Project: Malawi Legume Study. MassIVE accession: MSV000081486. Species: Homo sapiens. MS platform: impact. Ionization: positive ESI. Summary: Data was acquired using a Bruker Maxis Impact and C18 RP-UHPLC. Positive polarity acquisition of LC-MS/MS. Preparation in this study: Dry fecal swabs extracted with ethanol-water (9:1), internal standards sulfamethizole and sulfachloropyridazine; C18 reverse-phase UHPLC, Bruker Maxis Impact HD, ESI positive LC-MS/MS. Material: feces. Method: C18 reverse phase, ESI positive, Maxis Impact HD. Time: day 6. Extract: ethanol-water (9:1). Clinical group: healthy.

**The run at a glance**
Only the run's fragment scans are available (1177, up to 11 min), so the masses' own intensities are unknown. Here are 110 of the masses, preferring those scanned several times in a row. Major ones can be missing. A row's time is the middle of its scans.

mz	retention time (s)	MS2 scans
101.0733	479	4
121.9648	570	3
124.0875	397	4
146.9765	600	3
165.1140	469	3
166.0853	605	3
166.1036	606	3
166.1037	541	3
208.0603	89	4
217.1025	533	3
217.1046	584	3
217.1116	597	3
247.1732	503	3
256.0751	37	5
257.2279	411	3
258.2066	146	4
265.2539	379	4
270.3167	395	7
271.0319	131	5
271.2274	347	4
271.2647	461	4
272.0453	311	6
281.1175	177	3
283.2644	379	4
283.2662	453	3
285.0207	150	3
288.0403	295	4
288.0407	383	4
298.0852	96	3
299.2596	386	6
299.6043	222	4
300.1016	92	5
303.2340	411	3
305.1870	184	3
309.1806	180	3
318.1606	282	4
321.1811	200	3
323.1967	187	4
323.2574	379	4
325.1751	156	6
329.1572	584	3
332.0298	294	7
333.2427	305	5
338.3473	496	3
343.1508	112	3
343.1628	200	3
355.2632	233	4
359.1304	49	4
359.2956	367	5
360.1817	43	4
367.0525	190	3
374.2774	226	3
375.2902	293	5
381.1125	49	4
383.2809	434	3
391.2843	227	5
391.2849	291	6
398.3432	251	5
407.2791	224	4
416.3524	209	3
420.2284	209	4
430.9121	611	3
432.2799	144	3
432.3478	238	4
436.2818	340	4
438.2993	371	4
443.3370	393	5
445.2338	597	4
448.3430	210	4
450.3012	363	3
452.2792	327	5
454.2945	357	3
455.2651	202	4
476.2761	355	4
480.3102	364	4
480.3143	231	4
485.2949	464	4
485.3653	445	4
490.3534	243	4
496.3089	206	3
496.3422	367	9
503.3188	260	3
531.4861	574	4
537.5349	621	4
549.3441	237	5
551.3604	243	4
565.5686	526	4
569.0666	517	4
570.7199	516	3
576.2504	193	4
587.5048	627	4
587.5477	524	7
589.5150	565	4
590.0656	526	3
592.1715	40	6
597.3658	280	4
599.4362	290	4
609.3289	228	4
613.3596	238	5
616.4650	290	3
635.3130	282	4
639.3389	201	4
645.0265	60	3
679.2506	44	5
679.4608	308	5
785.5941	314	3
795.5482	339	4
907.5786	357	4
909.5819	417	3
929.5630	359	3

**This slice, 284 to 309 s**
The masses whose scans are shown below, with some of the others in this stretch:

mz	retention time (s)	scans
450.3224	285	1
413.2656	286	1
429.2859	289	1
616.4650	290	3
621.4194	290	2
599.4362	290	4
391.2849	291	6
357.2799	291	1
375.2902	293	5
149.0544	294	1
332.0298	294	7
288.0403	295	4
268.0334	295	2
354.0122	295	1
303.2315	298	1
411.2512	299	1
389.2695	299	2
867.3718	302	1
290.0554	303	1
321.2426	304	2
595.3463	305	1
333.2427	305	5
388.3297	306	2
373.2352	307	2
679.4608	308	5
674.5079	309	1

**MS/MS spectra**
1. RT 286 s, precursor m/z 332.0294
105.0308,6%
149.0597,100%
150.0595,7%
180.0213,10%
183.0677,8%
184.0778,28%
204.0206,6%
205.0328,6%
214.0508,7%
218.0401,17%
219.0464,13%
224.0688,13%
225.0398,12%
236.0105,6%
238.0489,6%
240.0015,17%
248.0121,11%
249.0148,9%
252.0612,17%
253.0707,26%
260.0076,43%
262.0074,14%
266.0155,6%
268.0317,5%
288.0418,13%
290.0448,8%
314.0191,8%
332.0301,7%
Likely formula C14H9ClF3NO3 ([M+H]+, ion C14H10ClF3NO3+). Likely class: Benzoxazines.
Chance of each structure for C14H9ClF3NO3 [M+H]+: 8-hydroxyefavirenz, O=C1Nc2c(O)cc(Cl)cc2C(C#CC2CC2)(C(F)(F)F)O1 (12%); O=C1Nc2cc(O)c(Cl)cc2C(C#CC2CC2)(C(F)(F)F)O1 (10%); not listed (78%)
Peak assignments: 204.0206: C11H7ClNO+; 214.0508: C12H8NO3+; 218.0401: C12H6F2NO+; 219.0464: C12H8FO3+; 224.0688: C12H9F3N+; 236.0105: C11H7ClNO3+ (C3H3F3 lost); 238.0489: C12H7F3NO+ (C2H3ClO2 lost); 248.0121: C12H7ClNO3+ (C2H3F3 lost); 249.0148: C13H4F3O2+; 252.0612: C13H9F3NO+ (CHClO2 lost); 268.0317: C13H9ClF2NO+ (CHFO2 lost); 288.0418: C13H10ClF3NO+ (CO2 lost); 314.0191: C14H8ClF3NO2+ (H2O lost); 332.0301: C14H10ClF3NO3+ (precursor)

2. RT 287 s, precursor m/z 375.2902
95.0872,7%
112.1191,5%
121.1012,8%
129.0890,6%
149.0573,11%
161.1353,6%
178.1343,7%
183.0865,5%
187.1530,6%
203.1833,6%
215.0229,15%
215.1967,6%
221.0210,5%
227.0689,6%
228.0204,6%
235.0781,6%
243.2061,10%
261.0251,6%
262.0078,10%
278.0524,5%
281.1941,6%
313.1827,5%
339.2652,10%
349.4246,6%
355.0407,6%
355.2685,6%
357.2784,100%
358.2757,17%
Ion formula C24H39O3+; adduct and structure open. Likely class: Steroids and steroid derivatives.
Peak assignments: 121.1012: C9H13+; 357.2784: C24H37O2+ (H2O lost)

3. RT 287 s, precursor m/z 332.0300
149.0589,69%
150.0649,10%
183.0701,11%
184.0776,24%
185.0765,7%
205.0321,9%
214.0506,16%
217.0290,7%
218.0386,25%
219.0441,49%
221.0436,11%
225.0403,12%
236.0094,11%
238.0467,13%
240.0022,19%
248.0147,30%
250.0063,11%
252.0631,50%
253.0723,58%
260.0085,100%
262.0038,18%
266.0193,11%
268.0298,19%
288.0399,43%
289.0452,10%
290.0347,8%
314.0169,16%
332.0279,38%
Likely formula C14H9ClF3NO3 ([M+H]+, ion C14H10ClF3NO3+). Likely class: Benzoxazines.
Chance of each structure for C14H9ClF3NO3 [M+H]+: 8-hydroxyefavirenz, O=C1Nc2c(O)cc(Cl)cc2C(C#CC2CC2)(C(F)(F)F)O1 (12%); O=C1Nc2cc(O)c(Cl)cc2C(C#CC2CC2)(C(F)(F)F)O1 (10%); not listed (78%)
Peak assignments: 149.0589: C9H9O2+; 185.0765: C13H10F+; 214.0506: C12H8NO3+; 217.0290: C12H6FO3+; 219.0441: C12H8FO3+; 221.0436: C9H8F3O3+; 238.0467: C12H7F3NO+ (C2H3ClO2 lost); 252.0631: C13H9F3NO+ (CHClO2 lost); 288.0399: C13H10ClF3NO+ (CO2 lost); 314.0169: C14H8ClF3NO2+ (H2O lost); 332.0279: C14H10ClF3NO3+ (precursor)

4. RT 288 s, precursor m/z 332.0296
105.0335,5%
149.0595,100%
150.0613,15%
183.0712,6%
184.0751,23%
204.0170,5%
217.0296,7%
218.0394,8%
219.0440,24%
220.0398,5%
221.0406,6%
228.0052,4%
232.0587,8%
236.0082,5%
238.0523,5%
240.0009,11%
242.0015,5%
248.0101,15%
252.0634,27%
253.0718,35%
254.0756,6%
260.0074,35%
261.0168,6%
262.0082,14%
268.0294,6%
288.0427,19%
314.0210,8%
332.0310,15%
Likely formula C14H9ClF3NO3 ([M+H]+, ion C14H10ClF3NO3+). Likely class: Benzoxazines.
Chance of each structure for C14H9ClF3NO3 [M+H]+: 8-hydroxyefavirenz, O=C1Nc2c(O)cc(Cl)cc2C(C#CC2CC2)(C(F)(F)F)O1 (12%); O=C1Nc2cc(O)c(Cl)cc2C(C#CC2CC2)(C(F)(F)F)O1 (10%); not listed (78%)
Peak assignments: 149.0595: C9H9O2+; 184.0751: C12H10NO+; 217.0296: C12H6FO3+; 219.0440: C12H8FO3+; 220.0398: C11H7FNO3+; 242.0015: C10H6ClFNO3+ (C4H4F2 lost); 252.0634: C13H9F3NO+ (CHClO2 lost); 314.0210: C14H8ClF3NO2+ (H2O lost); 332.0310: C14H10ClF3NO3+ (precursor)

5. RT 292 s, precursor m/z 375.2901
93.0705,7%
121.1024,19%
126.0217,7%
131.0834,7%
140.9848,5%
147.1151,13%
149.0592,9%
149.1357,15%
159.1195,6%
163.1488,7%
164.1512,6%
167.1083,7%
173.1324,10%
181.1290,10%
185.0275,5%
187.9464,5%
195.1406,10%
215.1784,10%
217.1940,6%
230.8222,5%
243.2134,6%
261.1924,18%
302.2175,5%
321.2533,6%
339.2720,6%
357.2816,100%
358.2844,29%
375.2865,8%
Ion formula C24H39O3+; adduct and structure open. Likely class: Steroids and steroid derivatives.
Peak assignments: 93.0705: C7H9+; 121.1024: C9H13+; 149.0592: C9H9O2+; 163.1488: C12H19+; 173.1324: C13H17+; 215.1784: C16H23+; 217.1940: C16H25+; 357.2816: C24H37O2+ (H2O lost); 375.2865: C24H39O3+ (precursor)

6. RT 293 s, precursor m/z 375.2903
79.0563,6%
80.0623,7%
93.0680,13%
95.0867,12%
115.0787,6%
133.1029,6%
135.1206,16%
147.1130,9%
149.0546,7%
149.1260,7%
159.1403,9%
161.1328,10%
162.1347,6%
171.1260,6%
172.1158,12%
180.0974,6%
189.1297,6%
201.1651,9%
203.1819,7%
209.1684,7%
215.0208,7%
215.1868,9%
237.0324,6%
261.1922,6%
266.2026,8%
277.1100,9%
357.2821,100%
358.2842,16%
Ion formula C24H39O3+; adduct and structure open.

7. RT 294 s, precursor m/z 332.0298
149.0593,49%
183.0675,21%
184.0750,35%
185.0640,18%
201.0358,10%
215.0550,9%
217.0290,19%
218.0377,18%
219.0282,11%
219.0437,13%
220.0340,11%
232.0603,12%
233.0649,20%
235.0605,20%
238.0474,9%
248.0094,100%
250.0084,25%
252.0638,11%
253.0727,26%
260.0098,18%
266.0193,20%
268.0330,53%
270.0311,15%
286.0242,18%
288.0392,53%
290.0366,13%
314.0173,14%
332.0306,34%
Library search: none. Formula candidates: C12H15ClN3O2S2+ 0.15. Precursor loses H2O to 314.0173, CO2 to 288.0392, CH2O2 to 286.0242.

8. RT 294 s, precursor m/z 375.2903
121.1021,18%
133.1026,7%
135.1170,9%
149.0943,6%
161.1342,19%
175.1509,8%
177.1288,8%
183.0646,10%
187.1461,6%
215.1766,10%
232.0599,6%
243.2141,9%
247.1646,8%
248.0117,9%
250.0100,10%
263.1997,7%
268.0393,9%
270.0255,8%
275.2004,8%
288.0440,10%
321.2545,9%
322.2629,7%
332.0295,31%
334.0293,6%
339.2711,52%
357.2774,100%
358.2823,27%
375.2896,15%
Ion formula C24H39O3+; adduct and structure open. Likely class: Steroids and steroid derivatives.
Peak assignments: 121.1021: C9H13+; 135.1170: C10H15+; 177.1288: C12H17O+; 263.1997: C17H27O2+; 275.2004: C18H27O2+; 339.2711: C24H35O+ (2 H2O lost); 357.2774: C24H37O2+ (H2O lost); 375.2896: C24H39O3+ (precursor)

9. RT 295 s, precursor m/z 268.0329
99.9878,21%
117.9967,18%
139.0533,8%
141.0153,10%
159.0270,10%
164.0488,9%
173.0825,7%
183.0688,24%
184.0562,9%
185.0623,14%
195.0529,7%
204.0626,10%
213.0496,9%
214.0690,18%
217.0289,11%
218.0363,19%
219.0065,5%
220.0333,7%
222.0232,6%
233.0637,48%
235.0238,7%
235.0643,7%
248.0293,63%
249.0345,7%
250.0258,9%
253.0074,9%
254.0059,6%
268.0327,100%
Likely formula C13H8ClF2NO ([M+H]+, ion C13H9ClF2NO+).
Peak assignments: 139.0533: C11H7+; 141.0153: C7H3F2O+; 204.0626: C12H8F2N+ (CHClO lost); 218.0363: C12H9ClNO+ (CF2 lost); 248.0293: C13H8ClFNO+ (HF lost); 268.0327: C13H9ClF2NO+ (precursor)

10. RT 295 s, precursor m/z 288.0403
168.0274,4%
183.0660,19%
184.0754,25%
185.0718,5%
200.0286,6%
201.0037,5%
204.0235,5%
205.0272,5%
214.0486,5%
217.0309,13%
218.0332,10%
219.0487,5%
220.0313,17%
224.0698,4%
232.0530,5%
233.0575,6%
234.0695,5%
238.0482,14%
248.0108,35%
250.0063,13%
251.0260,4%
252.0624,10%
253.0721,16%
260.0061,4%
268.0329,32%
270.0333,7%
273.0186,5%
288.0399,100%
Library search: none. No confident formula. Precursor loses HF to 268.0329, HCl to 252.0624.

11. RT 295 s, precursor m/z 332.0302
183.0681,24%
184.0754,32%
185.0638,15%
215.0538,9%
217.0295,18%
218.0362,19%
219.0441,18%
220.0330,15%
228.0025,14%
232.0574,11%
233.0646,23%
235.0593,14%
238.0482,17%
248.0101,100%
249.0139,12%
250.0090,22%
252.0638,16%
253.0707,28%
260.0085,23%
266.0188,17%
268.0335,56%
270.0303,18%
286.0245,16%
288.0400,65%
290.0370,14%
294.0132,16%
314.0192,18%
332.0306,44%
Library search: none. Formula candidates: C12H15ClN3O2S2+ 0.09. Precursor loses H2O to 314.0192, CO2 to 288.0400, CH2O2 to 286.0245.

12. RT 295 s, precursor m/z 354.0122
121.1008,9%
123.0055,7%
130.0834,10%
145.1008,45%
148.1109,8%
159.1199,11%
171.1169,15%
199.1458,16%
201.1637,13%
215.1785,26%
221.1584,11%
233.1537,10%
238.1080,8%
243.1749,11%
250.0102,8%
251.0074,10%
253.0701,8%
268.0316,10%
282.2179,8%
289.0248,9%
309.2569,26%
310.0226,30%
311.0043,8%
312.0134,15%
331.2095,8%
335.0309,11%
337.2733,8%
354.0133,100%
Appears at about the same time as scan 1, and together they fit one molecule, C14H9ClF3NO3, as [M+H]+ there and [M+Na]+ here. So this ion is probably C14H9ClF3NNaO3+.

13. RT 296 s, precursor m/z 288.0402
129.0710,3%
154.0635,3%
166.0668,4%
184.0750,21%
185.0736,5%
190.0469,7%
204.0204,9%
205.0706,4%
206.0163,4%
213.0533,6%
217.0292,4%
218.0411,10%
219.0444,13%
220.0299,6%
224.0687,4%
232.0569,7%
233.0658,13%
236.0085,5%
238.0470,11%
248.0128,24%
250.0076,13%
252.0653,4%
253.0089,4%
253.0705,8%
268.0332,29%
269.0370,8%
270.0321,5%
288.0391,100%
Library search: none. No confident formula. Precursor loses HF to 268.0332.

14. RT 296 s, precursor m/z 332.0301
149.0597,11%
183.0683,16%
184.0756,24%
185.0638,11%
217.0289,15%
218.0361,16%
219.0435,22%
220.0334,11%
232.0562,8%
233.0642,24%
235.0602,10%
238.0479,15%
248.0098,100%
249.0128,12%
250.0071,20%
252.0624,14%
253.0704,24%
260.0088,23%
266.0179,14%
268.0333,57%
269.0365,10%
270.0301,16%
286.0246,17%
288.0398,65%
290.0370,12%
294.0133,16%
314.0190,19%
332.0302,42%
Likely formula C14H9ClF3NO3 ([M+H]+, ion C14H10ClF3NO3+).
Chance of each structure for C14H9ClF3NO3 [M+H]+: 8-hydroxyefavirenz, O=C1Nc2c(O)cc(Cl)cc2C(C#CC2CC2)(C(F)(F)F)O1 (21%); O=C1Nc2cc(O)c(Cl)cc2C(C#CC2CC2)(C(F)(F)F)O1 (9%); not listed (70%)
Peak assignments: 184.0756: C12H10NO+; 217.0289: C12H6FO3+; 218.0361: C12H9ClNO+; 219.0435: C13H6F3+; 232.0562: C13H8F2NO+ (CH2ClFO2 lost); 238.0479: C12H7F3NO+ (C2H3ClO2 lost); 252.0624: C13H9F3NO+ (CHClO2 lost); 270.0301: C13H8ClF3N+ (CH2O3 lost); 286.0246: C13H8ClF3NO+ (CH2O2 lost); 288.0398: C13H10ClF3NO+ (CO2 lost); 314.0190: C14H8ClF3NO2+ (H2O lost); 332.0302: C14H10ClF3NO3+ (precursor)

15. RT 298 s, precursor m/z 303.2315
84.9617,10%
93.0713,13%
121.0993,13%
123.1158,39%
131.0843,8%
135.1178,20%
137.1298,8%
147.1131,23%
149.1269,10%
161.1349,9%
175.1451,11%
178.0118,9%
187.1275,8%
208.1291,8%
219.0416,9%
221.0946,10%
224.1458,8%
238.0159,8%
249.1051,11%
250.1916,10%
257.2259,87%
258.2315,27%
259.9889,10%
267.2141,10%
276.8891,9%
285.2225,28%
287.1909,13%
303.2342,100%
Ion formula C20H31O2+; adduct and structure open. Likely class: Prenol lipids.
Chance of each structure for C20H30O2 [M+H]+: C=CC1(C)C=C2CCC3C(C)(C(=O)O)CCCC3(C)C2CC1 (15%); (5xi,9xi,13alpha)-Pimara-7,15-dien-18-oic acid, C=CC1(C)CCC2C(=CCC3C(C)(C(=O)O)CCCC23C)C1 (5%); not listed (80%)
Peak assignments: 123.1158: C9H15+; 135.1178: C10H15+; 257.2259: C19H29+ (CH2O2 lost); 285.2225: C20H29O+ (H2O lost); 303.2342: C20H31O2+ (precursor)

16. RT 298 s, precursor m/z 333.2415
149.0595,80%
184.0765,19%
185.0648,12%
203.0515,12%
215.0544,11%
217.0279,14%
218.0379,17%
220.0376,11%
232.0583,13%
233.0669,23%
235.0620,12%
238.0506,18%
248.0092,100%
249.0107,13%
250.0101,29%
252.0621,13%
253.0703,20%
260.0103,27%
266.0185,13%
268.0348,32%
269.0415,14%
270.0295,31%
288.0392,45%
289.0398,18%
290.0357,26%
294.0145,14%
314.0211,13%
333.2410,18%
Tentative composition C21H33O3+. This scan alone may not settle the call. Some main peaks are unassigned, so the spectrum may be mixed.

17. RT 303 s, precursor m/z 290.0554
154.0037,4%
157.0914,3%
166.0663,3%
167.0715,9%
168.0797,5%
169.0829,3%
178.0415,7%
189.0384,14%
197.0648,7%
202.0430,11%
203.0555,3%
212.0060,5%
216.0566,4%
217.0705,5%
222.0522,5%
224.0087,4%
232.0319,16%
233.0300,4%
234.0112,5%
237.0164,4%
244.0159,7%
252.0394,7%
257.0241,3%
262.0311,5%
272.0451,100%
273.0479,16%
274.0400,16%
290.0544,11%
Likely formula C13H11ClF3NO ([M+H]+, ion C13H12ClF3NO+).
Chance of each structure for C13H11ClF3NO [M+H]+: Nc1ccc(Cl)cc1C(O)(C#CC1CC1)C(F)(F)F (38%); not listed (62%)
Peak assignments: 168.0797: C12H10N+; 178.0415: C10H9ClN+; 212.0060: C10H5ClF2N+ (C3H7FO lost); 222.0522: C12H7F3N+; 232.0319: C10H9ClF2NO+ (C3H3F lost); 272.0451: C13H10ClF3N+ (H2O lost); 290.0544: C13H12ClF3NO+ (precursor)

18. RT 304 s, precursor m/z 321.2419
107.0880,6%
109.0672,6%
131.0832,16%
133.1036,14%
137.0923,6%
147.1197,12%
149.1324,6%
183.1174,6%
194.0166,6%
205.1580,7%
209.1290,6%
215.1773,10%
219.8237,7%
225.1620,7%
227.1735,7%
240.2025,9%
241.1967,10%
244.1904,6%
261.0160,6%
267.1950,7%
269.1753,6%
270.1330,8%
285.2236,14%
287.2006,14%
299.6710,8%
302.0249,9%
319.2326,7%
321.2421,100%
Ion formula C20H33O3+; adduct and structure open.

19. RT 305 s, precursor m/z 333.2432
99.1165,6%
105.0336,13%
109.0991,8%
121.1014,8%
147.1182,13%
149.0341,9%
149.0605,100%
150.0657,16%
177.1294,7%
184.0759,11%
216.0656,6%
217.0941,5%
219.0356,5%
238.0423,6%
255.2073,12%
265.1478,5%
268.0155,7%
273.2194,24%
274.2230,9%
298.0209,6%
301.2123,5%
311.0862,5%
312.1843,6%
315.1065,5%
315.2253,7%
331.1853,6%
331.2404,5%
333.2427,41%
Ion formula C21H33O3+; adduct and structure open.
Chance of each structure: COC(=O)C1(C)CCCC2(C)C3CCC(O)(C(C)C)C(O)C3=CCC12 as [M+H-H2O]+ (14%); C=C1C2CCC3(CCC4C(C)(C(=O)OC)CCCC4(C)C3C2)C1O as [M+H]+ (13%); COC(=O)C1(C)CCCC2(C)C1CCC1(O)C(O)C(C(C)C)=CCC21 as [M+H-H2O]+ (13%); not listed (60%)
Peak assignments: 99.1165: C7H15+; 105.0336: C7H5O+; 121.1014: C9H13+; 147.1182: C11H15+; 149.0605: C9H9O2+; 273.2194: C19H29O+ (C2H4O2 lost)

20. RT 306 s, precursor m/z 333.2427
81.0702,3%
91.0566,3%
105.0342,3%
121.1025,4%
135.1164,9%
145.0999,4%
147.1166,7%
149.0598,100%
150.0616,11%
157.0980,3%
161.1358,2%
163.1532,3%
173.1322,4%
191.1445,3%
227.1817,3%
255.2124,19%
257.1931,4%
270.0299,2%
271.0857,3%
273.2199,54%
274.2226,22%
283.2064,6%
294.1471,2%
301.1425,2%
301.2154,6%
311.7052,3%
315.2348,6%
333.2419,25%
Ion formula C21H33O3+; adduct and structure open.
Peak assignments: 135.1164: C10H15+; 147.1166: C11H15+; 149.0598: C9H9O2+; 173.1322: C13H17+; 255.2124: C19H27+ (C2H6O3 lost); 273.2199: C19H29O+ (C2H4O2 lost); 283.2064: C20H27O+; 301.2154: C20H29O2+ (CH4O lost)

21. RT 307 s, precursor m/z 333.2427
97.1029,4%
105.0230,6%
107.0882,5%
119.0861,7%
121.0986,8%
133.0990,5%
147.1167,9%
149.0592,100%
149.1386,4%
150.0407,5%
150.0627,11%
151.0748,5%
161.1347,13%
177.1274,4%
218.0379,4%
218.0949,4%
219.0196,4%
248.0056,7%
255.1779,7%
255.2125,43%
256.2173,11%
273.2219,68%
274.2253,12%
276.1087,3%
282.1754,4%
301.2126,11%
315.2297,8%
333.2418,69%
Ion formula C21H33O3+; adduct and structure open. Likely class: Prenol lipids.
Chance of each structure: COC(=O)C1(C)CCCC2(C)C3CCC(O)(C(C)C)C(O)C3=CCC12 as [M+H-H2O]+ (19%); C=C1C2CCC3(CCC4C(C)(C(=O)OC)CCCC4(C)C3C2)C1O as [M+H]+ (14%); COC(=O)C1(C)CCCC2(C)C1CCC1(O)C(O)C(C(C)C)=CCC21 as [M+H-H2O]+ (8%); not listed (59%)
Peak assignments: 119.0861: C9H11+; 147.1167: C11H15+; 149.0592: C9H9O2+; 151.0748: C9H11O2+; 255.2125: C19H27+ (C2H6O3 lost); 273.2219: C19H29O+ (C2H4O2 lost); 315.2297: C21H31O2+ (H2O lost); 333.2418: C21H33O3+ (precursor)

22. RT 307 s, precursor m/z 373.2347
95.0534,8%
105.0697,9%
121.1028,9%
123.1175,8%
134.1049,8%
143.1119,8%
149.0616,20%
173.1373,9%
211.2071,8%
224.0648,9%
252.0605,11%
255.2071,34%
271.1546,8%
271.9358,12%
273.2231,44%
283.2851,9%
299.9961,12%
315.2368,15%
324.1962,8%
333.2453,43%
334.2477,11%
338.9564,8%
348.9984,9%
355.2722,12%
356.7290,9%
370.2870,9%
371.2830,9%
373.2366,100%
Tentative composition C21H34NaO4+. Another ion of the same compound would help confirm this.

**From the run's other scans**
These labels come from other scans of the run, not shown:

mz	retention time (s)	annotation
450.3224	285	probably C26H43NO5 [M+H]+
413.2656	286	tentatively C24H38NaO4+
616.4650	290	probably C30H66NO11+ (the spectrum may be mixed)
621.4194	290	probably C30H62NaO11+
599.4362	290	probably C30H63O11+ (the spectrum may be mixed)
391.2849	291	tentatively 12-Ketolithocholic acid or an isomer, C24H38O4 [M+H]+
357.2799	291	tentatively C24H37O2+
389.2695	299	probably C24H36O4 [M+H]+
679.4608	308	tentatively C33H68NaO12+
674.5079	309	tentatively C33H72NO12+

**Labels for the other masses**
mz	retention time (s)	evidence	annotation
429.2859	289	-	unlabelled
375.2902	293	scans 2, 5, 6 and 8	C24H39O3+
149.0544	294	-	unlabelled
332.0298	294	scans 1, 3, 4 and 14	probably C14H9ClF3NO3 [M+H]+
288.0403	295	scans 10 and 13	unlabelled
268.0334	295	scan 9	probably C13H8ClF2NO [M+H]+
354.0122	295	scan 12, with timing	probably [M+Na]+ of the molecule that gives 332.0298 (C14H9ClF3NO3)
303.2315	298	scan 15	C20H31O2+
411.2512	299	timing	probably [M+Na]+ of the molecule that gives 389.2695 (C24H36O4)
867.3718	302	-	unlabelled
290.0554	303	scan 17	probably C13H11ClF3NO [M+H]+
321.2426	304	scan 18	probably C20H33O3+
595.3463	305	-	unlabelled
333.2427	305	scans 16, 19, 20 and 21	tentatively C21H33O3+ (the spectrum may be mixed)
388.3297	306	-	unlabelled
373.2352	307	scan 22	tentatively C21H34NaO4+

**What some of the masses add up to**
- At 294 s, 2 masses probably come from one molecule, C14H9ClF3NO3: 332.0298 [M+H]+ and 354.0122 [M+Na]+.
- At 299 s, 2 masses probably come from one molecule, C24H36O4: 389.2695 [M+H]+ and 411.2512 [M+Na]+.